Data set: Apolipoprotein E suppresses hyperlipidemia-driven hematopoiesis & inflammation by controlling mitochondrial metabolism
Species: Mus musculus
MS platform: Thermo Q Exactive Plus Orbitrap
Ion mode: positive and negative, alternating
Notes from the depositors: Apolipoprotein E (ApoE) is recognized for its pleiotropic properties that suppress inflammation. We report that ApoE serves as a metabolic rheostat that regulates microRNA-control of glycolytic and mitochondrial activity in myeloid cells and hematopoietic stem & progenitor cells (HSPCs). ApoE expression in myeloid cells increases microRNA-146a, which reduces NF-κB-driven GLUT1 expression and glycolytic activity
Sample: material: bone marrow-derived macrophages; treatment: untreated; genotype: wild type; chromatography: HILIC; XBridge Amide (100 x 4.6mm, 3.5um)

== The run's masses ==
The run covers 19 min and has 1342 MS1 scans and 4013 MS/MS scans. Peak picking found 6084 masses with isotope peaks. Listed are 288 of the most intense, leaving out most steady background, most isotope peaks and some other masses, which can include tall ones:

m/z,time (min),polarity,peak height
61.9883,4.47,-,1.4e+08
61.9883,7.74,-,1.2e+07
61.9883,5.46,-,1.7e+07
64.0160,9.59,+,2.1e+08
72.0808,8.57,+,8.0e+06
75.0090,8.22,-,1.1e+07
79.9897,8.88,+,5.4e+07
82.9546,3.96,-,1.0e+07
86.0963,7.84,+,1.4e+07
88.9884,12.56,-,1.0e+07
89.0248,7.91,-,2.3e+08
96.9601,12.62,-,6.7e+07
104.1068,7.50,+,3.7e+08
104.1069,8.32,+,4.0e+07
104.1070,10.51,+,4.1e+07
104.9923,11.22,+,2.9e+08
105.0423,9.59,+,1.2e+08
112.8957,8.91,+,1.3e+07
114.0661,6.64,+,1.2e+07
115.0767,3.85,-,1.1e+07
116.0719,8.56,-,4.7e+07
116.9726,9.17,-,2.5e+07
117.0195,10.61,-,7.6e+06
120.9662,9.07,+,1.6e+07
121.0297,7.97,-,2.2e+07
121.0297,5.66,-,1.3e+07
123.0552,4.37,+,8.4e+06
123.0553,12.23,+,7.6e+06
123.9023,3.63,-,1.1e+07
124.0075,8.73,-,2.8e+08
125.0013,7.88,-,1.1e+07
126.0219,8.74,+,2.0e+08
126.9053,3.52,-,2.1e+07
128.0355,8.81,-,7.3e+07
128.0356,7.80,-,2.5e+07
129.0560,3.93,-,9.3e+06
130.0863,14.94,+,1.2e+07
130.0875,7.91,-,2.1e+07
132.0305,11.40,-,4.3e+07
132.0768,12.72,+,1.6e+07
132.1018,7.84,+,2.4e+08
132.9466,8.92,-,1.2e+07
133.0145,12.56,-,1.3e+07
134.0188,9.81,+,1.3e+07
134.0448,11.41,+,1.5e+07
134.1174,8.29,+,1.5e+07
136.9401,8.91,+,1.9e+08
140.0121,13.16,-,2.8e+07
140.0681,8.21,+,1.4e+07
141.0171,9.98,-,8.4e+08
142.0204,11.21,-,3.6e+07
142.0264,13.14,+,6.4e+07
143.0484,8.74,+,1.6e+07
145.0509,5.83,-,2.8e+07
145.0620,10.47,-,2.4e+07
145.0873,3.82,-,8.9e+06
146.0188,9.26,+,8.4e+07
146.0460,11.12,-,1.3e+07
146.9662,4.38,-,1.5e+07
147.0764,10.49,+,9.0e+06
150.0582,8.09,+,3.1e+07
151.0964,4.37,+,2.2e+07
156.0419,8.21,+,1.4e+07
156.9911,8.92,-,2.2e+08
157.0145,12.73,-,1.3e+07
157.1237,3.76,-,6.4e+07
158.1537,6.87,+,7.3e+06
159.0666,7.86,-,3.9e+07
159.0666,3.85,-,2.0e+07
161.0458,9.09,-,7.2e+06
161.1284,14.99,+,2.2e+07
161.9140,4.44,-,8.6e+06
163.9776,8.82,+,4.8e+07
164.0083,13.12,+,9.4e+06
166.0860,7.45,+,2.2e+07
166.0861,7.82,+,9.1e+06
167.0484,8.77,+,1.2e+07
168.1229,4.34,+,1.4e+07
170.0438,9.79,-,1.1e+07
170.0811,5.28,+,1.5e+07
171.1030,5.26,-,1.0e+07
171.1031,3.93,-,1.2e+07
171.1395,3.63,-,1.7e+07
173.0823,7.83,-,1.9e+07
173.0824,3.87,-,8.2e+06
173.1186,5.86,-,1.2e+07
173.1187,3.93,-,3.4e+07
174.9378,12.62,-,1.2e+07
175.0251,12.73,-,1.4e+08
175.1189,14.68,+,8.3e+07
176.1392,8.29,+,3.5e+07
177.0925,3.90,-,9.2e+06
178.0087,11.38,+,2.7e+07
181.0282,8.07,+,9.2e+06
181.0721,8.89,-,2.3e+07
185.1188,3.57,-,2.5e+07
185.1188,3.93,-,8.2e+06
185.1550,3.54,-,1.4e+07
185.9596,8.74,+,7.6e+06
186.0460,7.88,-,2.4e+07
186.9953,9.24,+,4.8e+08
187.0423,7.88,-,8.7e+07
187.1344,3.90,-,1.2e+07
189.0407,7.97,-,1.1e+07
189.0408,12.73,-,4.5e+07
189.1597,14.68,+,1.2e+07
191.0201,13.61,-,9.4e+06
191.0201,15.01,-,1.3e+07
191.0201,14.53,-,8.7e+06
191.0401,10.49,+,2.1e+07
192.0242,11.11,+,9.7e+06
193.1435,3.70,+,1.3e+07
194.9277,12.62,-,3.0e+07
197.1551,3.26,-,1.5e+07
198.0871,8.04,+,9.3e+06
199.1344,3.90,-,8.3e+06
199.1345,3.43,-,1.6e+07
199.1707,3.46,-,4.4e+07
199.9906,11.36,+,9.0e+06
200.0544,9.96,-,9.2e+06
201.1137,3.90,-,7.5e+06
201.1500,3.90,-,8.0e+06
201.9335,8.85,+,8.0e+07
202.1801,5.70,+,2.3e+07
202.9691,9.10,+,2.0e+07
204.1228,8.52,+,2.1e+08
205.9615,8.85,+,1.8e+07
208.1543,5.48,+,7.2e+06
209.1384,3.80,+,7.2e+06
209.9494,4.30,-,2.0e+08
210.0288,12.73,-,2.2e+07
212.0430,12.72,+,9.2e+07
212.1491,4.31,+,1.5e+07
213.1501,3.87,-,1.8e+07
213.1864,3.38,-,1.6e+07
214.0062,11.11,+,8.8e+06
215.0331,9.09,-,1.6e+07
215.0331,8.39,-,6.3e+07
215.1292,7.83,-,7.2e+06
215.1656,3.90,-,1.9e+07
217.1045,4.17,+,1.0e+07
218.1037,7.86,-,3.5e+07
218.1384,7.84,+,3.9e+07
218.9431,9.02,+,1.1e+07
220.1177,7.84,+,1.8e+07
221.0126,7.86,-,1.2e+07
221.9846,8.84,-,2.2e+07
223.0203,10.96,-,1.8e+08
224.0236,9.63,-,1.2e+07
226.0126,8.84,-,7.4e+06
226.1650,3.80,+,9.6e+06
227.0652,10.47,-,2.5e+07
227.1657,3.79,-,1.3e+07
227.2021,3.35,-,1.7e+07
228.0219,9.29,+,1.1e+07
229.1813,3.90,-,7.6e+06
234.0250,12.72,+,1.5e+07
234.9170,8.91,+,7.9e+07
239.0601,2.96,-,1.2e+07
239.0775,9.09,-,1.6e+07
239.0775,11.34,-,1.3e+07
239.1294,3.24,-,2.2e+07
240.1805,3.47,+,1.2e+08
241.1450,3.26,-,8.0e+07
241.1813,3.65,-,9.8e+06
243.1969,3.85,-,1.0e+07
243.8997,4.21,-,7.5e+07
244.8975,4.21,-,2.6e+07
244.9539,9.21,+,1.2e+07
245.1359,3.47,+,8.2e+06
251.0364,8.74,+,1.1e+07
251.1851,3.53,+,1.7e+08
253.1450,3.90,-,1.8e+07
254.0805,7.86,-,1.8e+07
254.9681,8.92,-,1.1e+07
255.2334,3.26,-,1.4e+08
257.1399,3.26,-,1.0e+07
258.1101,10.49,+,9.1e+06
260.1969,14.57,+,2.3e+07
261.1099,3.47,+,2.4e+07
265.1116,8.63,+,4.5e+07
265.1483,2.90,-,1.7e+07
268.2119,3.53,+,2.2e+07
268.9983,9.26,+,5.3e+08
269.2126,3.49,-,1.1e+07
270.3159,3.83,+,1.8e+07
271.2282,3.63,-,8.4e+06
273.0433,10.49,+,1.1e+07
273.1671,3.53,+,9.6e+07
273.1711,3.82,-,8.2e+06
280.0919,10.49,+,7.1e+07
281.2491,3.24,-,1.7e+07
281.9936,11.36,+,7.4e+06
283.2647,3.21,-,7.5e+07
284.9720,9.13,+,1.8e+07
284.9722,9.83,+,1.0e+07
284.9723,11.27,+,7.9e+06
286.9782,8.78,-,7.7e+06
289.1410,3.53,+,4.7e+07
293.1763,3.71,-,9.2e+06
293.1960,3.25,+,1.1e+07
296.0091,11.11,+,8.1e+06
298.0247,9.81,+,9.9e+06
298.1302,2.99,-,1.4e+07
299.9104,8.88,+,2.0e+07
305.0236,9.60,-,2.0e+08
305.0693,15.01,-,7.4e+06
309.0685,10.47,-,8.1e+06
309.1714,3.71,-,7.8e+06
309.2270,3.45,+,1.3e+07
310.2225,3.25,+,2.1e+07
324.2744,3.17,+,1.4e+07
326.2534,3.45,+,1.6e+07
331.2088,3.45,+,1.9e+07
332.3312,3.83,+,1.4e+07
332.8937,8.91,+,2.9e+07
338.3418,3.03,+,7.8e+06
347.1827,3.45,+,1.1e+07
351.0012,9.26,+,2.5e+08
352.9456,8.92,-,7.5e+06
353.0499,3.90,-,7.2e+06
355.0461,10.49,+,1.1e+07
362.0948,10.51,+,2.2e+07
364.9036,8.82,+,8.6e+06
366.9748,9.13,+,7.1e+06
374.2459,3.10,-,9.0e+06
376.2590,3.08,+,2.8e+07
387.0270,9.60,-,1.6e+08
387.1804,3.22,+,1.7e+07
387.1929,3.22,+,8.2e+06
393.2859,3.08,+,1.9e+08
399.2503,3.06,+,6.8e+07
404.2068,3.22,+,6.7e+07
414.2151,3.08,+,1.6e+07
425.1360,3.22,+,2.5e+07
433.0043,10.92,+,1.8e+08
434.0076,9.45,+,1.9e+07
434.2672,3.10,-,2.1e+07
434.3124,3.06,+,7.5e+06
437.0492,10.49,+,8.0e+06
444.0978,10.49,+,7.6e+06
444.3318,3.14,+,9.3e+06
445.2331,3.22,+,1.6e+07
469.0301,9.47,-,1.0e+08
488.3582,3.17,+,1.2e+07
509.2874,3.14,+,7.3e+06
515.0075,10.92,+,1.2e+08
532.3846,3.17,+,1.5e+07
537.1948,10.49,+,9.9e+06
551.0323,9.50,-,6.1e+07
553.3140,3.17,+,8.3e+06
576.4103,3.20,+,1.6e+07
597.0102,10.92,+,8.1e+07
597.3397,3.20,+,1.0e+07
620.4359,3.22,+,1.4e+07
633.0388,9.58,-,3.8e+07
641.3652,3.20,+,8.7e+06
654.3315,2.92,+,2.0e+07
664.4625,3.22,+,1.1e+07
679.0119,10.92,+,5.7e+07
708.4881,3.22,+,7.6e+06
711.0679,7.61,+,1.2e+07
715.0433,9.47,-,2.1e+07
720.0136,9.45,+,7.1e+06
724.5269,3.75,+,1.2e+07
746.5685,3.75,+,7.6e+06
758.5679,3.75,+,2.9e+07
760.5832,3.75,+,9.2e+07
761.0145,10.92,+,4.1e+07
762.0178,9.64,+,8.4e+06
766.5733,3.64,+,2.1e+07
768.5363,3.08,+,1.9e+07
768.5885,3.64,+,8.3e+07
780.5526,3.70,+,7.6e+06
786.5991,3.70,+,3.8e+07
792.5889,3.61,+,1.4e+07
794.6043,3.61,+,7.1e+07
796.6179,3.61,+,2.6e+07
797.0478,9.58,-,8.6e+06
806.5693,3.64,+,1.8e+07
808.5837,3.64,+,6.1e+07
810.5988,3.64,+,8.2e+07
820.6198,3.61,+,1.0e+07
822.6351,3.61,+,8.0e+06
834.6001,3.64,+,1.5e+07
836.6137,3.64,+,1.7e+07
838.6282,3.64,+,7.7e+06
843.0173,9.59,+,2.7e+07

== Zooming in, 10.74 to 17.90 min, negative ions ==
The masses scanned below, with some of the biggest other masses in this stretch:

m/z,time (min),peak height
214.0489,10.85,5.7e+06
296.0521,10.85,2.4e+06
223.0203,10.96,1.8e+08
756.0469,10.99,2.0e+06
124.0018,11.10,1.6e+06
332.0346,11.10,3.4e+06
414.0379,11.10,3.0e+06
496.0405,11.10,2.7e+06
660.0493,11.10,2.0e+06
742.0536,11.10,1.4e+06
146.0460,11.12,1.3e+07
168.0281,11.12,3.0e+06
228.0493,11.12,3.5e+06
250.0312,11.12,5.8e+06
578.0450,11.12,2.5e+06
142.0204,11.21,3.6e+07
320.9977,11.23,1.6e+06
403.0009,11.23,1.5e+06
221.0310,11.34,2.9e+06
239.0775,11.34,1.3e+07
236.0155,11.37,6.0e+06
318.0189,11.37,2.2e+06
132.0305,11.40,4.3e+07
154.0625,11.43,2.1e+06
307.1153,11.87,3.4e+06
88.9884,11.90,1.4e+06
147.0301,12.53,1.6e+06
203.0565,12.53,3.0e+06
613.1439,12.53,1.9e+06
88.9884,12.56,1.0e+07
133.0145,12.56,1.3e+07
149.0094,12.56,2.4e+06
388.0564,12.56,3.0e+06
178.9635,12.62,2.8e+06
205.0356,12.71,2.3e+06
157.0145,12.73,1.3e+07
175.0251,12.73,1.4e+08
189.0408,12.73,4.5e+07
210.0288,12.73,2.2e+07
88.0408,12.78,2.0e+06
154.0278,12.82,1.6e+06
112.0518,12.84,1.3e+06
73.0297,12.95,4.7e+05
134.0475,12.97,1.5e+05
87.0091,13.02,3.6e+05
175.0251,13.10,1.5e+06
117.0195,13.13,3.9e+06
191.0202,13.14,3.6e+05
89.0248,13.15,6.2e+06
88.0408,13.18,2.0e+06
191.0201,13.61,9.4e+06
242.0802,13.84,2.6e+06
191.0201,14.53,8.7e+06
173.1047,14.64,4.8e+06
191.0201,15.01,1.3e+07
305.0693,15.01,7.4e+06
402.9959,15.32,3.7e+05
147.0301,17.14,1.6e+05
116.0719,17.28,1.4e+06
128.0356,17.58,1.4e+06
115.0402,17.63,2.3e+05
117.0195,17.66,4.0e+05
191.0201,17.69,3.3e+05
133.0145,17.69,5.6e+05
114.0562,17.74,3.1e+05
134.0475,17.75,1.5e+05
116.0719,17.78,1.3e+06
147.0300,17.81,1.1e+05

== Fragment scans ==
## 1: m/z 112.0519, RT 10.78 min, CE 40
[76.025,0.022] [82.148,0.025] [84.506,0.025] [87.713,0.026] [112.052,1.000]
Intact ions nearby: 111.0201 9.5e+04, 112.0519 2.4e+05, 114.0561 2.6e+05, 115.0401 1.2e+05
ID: Best ion formula, uncertain: C4H6N3O-. This scan alone may not settle the call.

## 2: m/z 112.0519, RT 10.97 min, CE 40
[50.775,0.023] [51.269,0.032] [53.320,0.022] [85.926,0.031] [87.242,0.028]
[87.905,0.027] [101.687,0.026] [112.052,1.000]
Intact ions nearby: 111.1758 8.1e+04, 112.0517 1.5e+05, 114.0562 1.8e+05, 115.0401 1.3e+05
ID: Composition C4H6N3O-; not identified further. This scan alone may not settle the call.

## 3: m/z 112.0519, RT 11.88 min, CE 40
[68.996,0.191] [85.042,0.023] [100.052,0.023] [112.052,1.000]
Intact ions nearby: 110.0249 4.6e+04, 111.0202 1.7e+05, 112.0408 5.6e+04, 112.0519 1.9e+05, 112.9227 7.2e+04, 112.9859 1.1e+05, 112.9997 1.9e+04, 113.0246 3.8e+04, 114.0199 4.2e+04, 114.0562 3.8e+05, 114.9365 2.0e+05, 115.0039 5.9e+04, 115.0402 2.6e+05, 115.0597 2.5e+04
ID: C4H6N3O-; most likely C4H7N3O as [M-H]-. No structure assigned.

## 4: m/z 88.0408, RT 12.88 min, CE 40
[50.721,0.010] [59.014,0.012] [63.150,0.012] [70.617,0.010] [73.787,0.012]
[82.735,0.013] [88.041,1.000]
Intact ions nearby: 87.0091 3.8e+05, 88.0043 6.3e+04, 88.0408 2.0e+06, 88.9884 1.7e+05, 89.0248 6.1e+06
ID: Best ion formula, uncertain: C3H6NO2-. Possibly formed in the source.

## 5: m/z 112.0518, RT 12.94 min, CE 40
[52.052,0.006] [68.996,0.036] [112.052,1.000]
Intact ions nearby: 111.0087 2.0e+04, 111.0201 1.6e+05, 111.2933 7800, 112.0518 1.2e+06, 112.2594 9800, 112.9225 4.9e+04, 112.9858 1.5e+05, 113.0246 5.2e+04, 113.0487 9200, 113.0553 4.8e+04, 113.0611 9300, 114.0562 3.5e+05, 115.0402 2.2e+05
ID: Composition C4H6N3O-; not identified further. This scan alone may not settle the call.

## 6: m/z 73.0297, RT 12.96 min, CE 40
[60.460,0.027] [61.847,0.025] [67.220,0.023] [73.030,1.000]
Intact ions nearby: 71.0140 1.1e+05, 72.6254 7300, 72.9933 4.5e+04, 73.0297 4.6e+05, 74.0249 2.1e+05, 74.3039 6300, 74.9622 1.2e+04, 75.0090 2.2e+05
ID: Composition C3H5O2-; not identified further. This scan alone may not settle the call.

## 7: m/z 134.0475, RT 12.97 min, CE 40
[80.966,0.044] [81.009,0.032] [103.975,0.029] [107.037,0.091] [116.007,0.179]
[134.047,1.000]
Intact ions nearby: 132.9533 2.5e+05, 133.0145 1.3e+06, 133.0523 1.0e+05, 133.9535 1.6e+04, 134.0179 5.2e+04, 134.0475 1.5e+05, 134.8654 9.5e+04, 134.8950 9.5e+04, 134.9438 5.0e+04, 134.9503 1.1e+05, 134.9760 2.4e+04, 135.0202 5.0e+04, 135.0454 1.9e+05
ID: Composition C5H4N5-; not identified further.

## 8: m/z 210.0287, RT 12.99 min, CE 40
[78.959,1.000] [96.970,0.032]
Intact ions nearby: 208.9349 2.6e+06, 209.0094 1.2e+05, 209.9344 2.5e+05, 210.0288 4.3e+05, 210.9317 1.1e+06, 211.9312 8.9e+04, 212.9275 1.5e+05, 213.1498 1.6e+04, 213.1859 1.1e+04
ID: Likely Phosphocreatine, CN(CC(=O)O)C(=N)NP(=O)(O)O (C4H10N3O5P, [M-H]-). (p = 0.75).
Peak formulas, by exact mass: 78.959 O3P- metaphosphate
Chance of each structure for C4H10N3O5P [M-H]-: 75% Phosphocreatine, CN(CC(=O)O)C(=N)NP(=O)(O)O; 25% not listed

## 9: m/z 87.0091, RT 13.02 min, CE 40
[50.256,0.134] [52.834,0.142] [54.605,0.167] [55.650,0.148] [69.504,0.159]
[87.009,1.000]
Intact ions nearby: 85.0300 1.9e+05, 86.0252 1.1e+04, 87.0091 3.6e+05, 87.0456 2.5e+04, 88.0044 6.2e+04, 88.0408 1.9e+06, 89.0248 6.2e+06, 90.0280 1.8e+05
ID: Best ion formula, uncertain: C3H3O3-. This scan alone may not settle the call.

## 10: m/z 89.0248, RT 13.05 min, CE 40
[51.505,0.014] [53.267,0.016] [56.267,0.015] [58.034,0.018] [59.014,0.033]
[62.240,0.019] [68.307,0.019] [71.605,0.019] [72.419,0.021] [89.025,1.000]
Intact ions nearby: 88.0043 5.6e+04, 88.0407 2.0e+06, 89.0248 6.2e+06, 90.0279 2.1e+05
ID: Composition C3H5O3-; not identified further. This scan alone may not settle the call.

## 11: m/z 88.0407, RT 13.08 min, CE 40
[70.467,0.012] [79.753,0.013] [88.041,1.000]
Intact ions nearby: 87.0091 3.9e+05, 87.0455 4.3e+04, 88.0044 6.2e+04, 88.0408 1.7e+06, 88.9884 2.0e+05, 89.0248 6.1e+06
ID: Best ion formula, uncertain: C3H6NO2-. This scan alone may not settle the call.

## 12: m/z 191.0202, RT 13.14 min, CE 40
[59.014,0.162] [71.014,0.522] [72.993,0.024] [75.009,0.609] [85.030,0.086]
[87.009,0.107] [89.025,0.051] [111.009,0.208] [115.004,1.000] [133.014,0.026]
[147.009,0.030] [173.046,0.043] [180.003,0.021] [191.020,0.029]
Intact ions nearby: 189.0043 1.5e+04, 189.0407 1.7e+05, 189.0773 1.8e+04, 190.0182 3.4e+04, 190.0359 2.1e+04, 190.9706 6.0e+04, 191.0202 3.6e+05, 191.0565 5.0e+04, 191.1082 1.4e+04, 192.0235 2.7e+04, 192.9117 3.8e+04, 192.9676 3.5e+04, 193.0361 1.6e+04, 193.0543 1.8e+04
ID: Composition C6H7O7-; not identified further. (p = 1.00).
Peak formulas, by exact mass: 59.014 C2H3O2- (loss of C4H4O5); 71.014 C3H3O2- (loss of C3H4O5); 75.009 C2H3O3- (loss of C4H4O4); 85.030 C4H5O2- (loss of C2H2O5); 87.009 C3H3O3- (loss of C3H4O4); 89.025 C3H5O3- (loss of C3H2O4); 111.009 C5H3O3- (loss of CH4O4); 115.004 C4H3O4- (loss of C2H4O3); 191.020 C6H7O7- precursor

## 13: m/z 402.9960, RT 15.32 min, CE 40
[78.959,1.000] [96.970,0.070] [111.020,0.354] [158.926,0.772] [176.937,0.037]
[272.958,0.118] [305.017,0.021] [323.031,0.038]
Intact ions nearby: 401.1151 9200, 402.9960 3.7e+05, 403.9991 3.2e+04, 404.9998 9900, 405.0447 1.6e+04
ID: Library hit: Uridine 5'-diphosphate; C9H14N2O12P2; [M-H]-; c1cc(O)nc(=O)n1C1OC(COP(=O)(O)OP(=O)(O)O)C(O)C1O.
Peak formulas, by exact mass: 78.959 O3P- metaphosphate; 96.970 H2O4P- dihydrogen phosphate; 111.020 C4H3N2O2- (*n1ccc(O)nc1=O); 272.958 C5H7O9P2- (loss of C4H6N2O3); 305.017 C9H10N2O8P- (*P(=O)(O)OCC1OC(n2ccc(O)nc2=O)C(O)C1O)

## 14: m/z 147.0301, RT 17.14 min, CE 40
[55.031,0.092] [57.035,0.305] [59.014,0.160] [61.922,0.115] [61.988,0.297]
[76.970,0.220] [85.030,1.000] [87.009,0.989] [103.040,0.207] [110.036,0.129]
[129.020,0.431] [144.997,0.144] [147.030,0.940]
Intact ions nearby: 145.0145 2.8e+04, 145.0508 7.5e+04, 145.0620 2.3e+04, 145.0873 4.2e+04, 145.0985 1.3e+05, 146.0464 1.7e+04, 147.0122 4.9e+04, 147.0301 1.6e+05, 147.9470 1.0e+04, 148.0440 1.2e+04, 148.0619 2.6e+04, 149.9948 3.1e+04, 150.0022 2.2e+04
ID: Composition C5H7O5-; not identified further. This scan alone may not settle the call. (p = 0.98).
Peak formulas, by exact mass: 57.035 C3H5O- (loss of C2H2O4); 59.014 C2H3O2- (loss of C3H4O3); 85.030 C4H5O2- (loss of CH2O3); 87.009 C3H3O3- (loss of C2H4O2); 103.040 C4H7O3- (loss of CO2); 129.020 C5H5O4- (loss of H2O); 147.030 C5H7O5- precursor

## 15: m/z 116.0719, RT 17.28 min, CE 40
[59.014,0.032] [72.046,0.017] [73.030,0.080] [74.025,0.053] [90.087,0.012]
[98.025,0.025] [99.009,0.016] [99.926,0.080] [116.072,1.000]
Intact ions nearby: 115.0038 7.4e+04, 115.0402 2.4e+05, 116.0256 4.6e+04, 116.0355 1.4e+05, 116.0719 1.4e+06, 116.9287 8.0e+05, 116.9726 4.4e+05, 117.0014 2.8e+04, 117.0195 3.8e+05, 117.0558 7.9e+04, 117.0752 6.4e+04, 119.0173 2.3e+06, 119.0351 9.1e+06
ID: Composition C5H10NO2-; not identified further. (p = 1.00). Class: Carboxylic acids and derivatives.
Peak formulas, by exact mass: 59.014 C2H3O2- (loss of C3H7N); 72.046 C3H6NO- (loss of C2H4O); 73.030 C3H5O2- (loss of C2H5N); 74.025 C2H4NO2- (loss of C3H6); 116.072 C5H10NO2- precursor

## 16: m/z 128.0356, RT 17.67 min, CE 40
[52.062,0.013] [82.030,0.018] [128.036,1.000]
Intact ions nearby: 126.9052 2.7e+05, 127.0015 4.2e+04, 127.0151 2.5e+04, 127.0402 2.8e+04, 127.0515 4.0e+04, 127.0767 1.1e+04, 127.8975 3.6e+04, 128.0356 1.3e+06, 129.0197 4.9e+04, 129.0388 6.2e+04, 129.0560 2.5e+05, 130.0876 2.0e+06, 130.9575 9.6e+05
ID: Composition C5H6NO3-; not identified further. This scan alone may not settle the call. (p = 0.97).
Peak formulas, by exact mass: 82.030 C4H4NO- (loss of CH2O2); 128.036 C5H6NO3- precursor

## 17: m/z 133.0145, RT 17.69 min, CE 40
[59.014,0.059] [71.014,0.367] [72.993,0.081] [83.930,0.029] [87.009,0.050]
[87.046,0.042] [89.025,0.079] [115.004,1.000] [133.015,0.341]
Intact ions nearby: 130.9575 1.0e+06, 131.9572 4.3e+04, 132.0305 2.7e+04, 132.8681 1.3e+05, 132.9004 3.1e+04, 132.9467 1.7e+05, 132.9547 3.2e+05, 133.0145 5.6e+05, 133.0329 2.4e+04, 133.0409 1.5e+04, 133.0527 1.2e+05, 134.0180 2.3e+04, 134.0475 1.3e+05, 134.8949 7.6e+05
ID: Malic acid, C4H6O5, [M-H]-, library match (level 2). SMILES O=C(O)CC(O)C(=O)O Isomers are not excluded.
Peak formulas, by exact mass: 71.014 C3H3O2- (loss of CH2O3); 72.993 C2HO3- (loss of C2H4O2); 87.009 C3H3O3- (loss of CH2O2); 89.025 C3H5O3- (loss of CO2); 115.004 C4H3O4- (loss of H2O); 133.015 C4H5O5- precursor

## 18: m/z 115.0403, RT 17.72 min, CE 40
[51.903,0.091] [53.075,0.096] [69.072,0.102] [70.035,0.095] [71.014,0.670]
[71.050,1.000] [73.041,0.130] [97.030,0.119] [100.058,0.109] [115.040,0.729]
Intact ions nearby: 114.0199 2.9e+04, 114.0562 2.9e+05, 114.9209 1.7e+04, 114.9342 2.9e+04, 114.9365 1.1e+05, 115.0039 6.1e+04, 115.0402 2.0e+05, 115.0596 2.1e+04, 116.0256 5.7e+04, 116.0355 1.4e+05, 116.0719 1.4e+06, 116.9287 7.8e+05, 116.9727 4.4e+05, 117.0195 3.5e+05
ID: Composition C5H7O3-; not identified further. (p = 1.00).
Peak formulas, by exact mass: 71.014 C3H3O2- (loss of C2H4O); 71.050 C4H7O- (loss of CO2); 97.030 C5H5O2- (loss of H2O); 115.040 C5H7O3- precursor

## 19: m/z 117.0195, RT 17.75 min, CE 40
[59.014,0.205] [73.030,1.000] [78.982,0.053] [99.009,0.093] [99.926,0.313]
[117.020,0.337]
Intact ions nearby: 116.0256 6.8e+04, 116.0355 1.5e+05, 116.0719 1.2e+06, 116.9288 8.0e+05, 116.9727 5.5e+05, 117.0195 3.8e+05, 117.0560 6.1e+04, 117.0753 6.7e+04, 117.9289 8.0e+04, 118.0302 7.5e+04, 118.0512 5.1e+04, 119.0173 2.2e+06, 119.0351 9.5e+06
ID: Composition C4H5O4-; not identified further. (p = 1.00).
Peak formulas, by exact mass: 59.014 C2H3O2- (loss of C2H2O2); 73.030 C3H5O2- (loss of CO2); 99.009 C4H3O3- (loss of H2O); 117.020 C4H5O4- precursor

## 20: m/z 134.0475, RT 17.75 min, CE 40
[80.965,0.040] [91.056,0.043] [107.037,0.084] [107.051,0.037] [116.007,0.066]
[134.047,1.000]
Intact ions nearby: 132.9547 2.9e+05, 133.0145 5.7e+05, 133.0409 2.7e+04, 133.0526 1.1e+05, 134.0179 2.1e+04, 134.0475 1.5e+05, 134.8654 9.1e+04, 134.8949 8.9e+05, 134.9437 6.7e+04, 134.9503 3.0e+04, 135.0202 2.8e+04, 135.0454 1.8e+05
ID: Composition C5H4N5-; not identified further.

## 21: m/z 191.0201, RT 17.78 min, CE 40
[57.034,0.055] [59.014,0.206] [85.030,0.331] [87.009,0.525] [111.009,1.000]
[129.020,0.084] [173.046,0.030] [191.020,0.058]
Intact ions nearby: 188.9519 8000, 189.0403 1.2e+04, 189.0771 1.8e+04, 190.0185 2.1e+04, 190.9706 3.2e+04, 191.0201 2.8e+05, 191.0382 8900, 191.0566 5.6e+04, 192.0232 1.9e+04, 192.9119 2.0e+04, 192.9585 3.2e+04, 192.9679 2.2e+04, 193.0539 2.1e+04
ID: Neutral formula C6H8O7 ([M-H]-); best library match Citric acid, SMILES C(=O)(O)C(O)(CC(=O)O)CC(=O)O.
Peak formulas, by exact mass: 57.034 C3H5O- (loss of C3H2O6); 59.014 C2H3O2- acetate or sugar cross-ring ion; 85.030 C4H5O2- (loss of C2H2O5); 87.009 C3H3O3- (loss of C3H4O4); 111.009 C5H3O3- (loss of CH4O4); 129.020 C5H5O4- (loss of CH2O3); 191.020 C6H7O7- precursor

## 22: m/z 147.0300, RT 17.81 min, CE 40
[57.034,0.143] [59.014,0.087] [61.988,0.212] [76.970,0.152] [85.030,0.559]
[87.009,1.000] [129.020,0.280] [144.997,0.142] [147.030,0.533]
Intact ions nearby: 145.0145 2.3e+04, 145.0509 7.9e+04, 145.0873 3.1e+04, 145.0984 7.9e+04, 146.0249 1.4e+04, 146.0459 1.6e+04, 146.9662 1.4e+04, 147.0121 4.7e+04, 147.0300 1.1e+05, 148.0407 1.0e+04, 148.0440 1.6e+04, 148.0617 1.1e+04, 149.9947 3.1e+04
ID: Neutral formula C5H8O5 ([M-H]-); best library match Citramalic acid, SMILES CC(O)(CC(=O)O)C(=O)O. A positional isomer or stereoisomer could give the same spectrum.
Peak formulas, by exact mass: 57.034 C3H5O- (loss of C2H2O4); 59.014 C2H3O2- acetate or sugar cross-ring ion; 85.030 C4H5O2- (loss of CH2O3); 87.009 C3H3O3- (loss of C2H4O2); 129.020 C5H5O4- (loss of H2O); 147.030 C5H7O5- precursor

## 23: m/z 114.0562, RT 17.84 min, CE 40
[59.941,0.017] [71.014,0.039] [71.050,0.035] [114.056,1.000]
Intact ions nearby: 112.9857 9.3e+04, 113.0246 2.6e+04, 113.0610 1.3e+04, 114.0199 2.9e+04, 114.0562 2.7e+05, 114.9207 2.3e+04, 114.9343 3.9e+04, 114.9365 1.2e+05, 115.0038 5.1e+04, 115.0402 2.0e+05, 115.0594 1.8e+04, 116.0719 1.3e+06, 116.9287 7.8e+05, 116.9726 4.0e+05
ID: C5H8NO2-; most likely C5H9NO2 as [M-H]-. No structure assigned. (p = 0.79).
Peak formulas, by exact mass: 71.014 C3H3O2- (loss of C2H5N); 71.050 C4H7O- (loss of HNCO); 114.056 C5H8NO2- precursor

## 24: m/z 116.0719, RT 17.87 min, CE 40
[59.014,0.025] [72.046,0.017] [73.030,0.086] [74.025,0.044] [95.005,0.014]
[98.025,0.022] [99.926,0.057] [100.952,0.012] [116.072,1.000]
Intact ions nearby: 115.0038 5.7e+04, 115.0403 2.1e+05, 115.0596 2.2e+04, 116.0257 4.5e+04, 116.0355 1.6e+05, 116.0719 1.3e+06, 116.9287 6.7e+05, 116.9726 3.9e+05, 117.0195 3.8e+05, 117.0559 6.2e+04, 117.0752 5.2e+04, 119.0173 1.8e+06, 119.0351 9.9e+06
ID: Composition C5H10NO2-; not identified further. (p = 1.00).
Peak formulas, by exact mass: 59.014 C2H3O2- (loss of C3H7N); 72.046 C3H6NO- (loss of C2H4O); 73.030 C3H5O2- (loss of C2H5N); 74.025 C2H4NO2- (loss of C3H6); 116.072 C5H10NO2- precursor

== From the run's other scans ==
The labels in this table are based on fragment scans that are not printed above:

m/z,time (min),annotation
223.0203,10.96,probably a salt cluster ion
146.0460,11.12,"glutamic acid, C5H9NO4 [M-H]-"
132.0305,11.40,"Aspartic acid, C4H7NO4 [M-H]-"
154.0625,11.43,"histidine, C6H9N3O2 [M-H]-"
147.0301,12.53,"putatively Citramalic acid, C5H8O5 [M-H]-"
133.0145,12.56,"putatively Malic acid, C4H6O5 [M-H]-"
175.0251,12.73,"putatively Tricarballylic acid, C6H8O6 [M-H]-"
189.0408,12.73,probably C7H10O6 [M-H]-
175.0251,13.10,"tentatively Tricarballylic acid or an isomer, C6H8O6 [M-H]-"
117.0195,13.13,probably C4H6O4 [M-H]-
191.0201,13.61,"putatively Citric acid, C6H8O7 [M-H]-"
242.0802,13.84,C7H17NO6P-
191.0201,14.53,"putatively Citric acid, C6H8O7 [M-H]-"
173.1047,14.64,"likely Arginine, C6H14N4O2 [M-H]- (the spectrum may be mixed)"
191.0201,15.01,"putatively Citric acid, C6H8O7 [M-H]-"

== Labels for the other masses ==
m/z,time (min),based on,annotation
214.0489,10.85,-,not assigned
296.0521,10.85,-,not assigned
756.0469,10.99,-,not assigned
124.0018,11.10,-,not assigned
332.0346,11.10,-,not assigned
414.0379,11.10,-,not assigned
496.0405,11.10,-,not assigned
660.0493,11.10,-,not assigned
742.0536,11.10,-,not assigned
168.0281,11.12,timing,probably [M+Na-2H]- of the molecule that gives 146.0460 (glutamic acid)
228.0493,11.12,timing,probably [M-H+CH3COONa]- of the molecule that gives 146.0460 (glutamic acid)
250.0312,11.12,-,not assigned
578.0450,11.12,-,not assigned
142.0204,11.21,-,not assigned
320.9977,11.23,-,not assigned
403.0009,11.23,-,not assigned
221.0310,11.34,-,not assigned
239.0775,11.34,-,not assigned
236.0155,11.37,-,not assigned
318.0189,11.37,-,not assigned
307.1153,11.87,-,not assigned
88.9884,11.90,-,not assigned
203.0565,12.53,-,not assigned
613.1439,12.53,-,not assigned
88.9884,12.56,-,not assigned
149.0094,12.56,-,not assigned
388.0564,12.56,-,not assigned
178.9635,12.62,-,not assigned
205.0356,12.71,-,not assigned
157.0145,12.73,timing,probably [M-H-H2O]- of the molecule that gives 175.0251 (putatively Tricarballylic acid)
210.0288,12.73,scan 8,"likely Phosphocreatine, C4H10N3O5P [M-H]-"
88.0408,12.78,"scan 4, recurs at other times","tentatively C3H6NO2- (perhaps background, or a peak's tail)"
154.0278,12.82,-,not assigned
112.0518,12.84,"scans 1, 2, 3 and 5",probably C4H7N3O [M-H]-
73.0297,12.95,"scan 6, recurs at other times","probably C3H5O2- (perhaps background, or a peak's tail)"
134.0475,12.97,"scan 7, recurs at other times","probably C5H4N5- (perhaps background, or a peak's tail)"
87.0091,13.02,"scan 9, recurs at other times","tentatively C3H3O3- (perhaps background, or a peak's tail)"
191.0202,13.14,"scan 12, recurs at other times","C6H7O7- (perhaps background, or a peak's tail)"
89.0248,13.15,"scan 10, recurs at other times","probably C3H5O3- (perhaps background, or a peak's tail)"
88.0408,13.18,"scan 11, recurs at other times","tentatively C3H6NO2- (perhaps background, or a peak's tail)"
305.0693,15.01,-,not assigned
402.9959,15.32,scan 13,"putatively Uridine 5'-diphosphate, C9H14N2O12P2 [M-H]-"
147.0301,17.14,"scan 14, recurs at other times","probably C5H7O5- (perhaps background, or a peak's tail)"
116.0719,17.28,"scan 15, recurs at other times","C5H10NO2- (perhaps background, or a peak's tail)"
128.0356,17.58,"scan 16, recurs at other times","probably C5H6NO3- (perhaps background, or a peak's tail)"
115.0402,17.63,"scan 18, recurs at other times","C5H7O3- (perhaps background, or a peak's tail)"
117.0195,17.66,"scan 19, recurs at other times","C4H5O4- (perhaps background, or a peak's tail)"
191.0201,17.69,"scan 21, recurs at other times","putatively Citric acid, C6H8O7 [M-H]- (perhaps background, or a peak's tail)"
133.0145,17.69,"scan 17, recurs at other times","putatively Malic acid, C4H6O5 [M-H]- (perhaps background, or a peak's tail)"
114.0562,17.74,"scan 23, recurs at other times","probably C5H9NO2 [M-H]- (perhaps background, or a peak's tail)"
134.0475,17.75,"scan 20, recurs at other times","probably C5H4N5- (perhaps background, or a peak's tail)"
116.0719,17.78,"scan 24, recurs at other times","C5H10NO2- (perhaps background, or a peak's tail)"
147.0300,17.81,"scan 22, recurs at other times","putatively Citramalic acid, C5H8O5 [M-H]- (perhaps background, or a peak's tail)"

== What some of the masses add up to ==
- At 11.12 min, 3 masses probably come from one molecule, glutamic acid (C5H9NO4): 146.0460 [M-H]-, 168.0281 [M+Na-2H]- and 228.0493 [M-H+CH3COONa]-.
- At 12.73 min, 2 masses probably come from one molecule, putatively Tricarballylic acid (C6H8O6): 175.0251 [M-H]- and 157.0145 [M-H-H2O]-.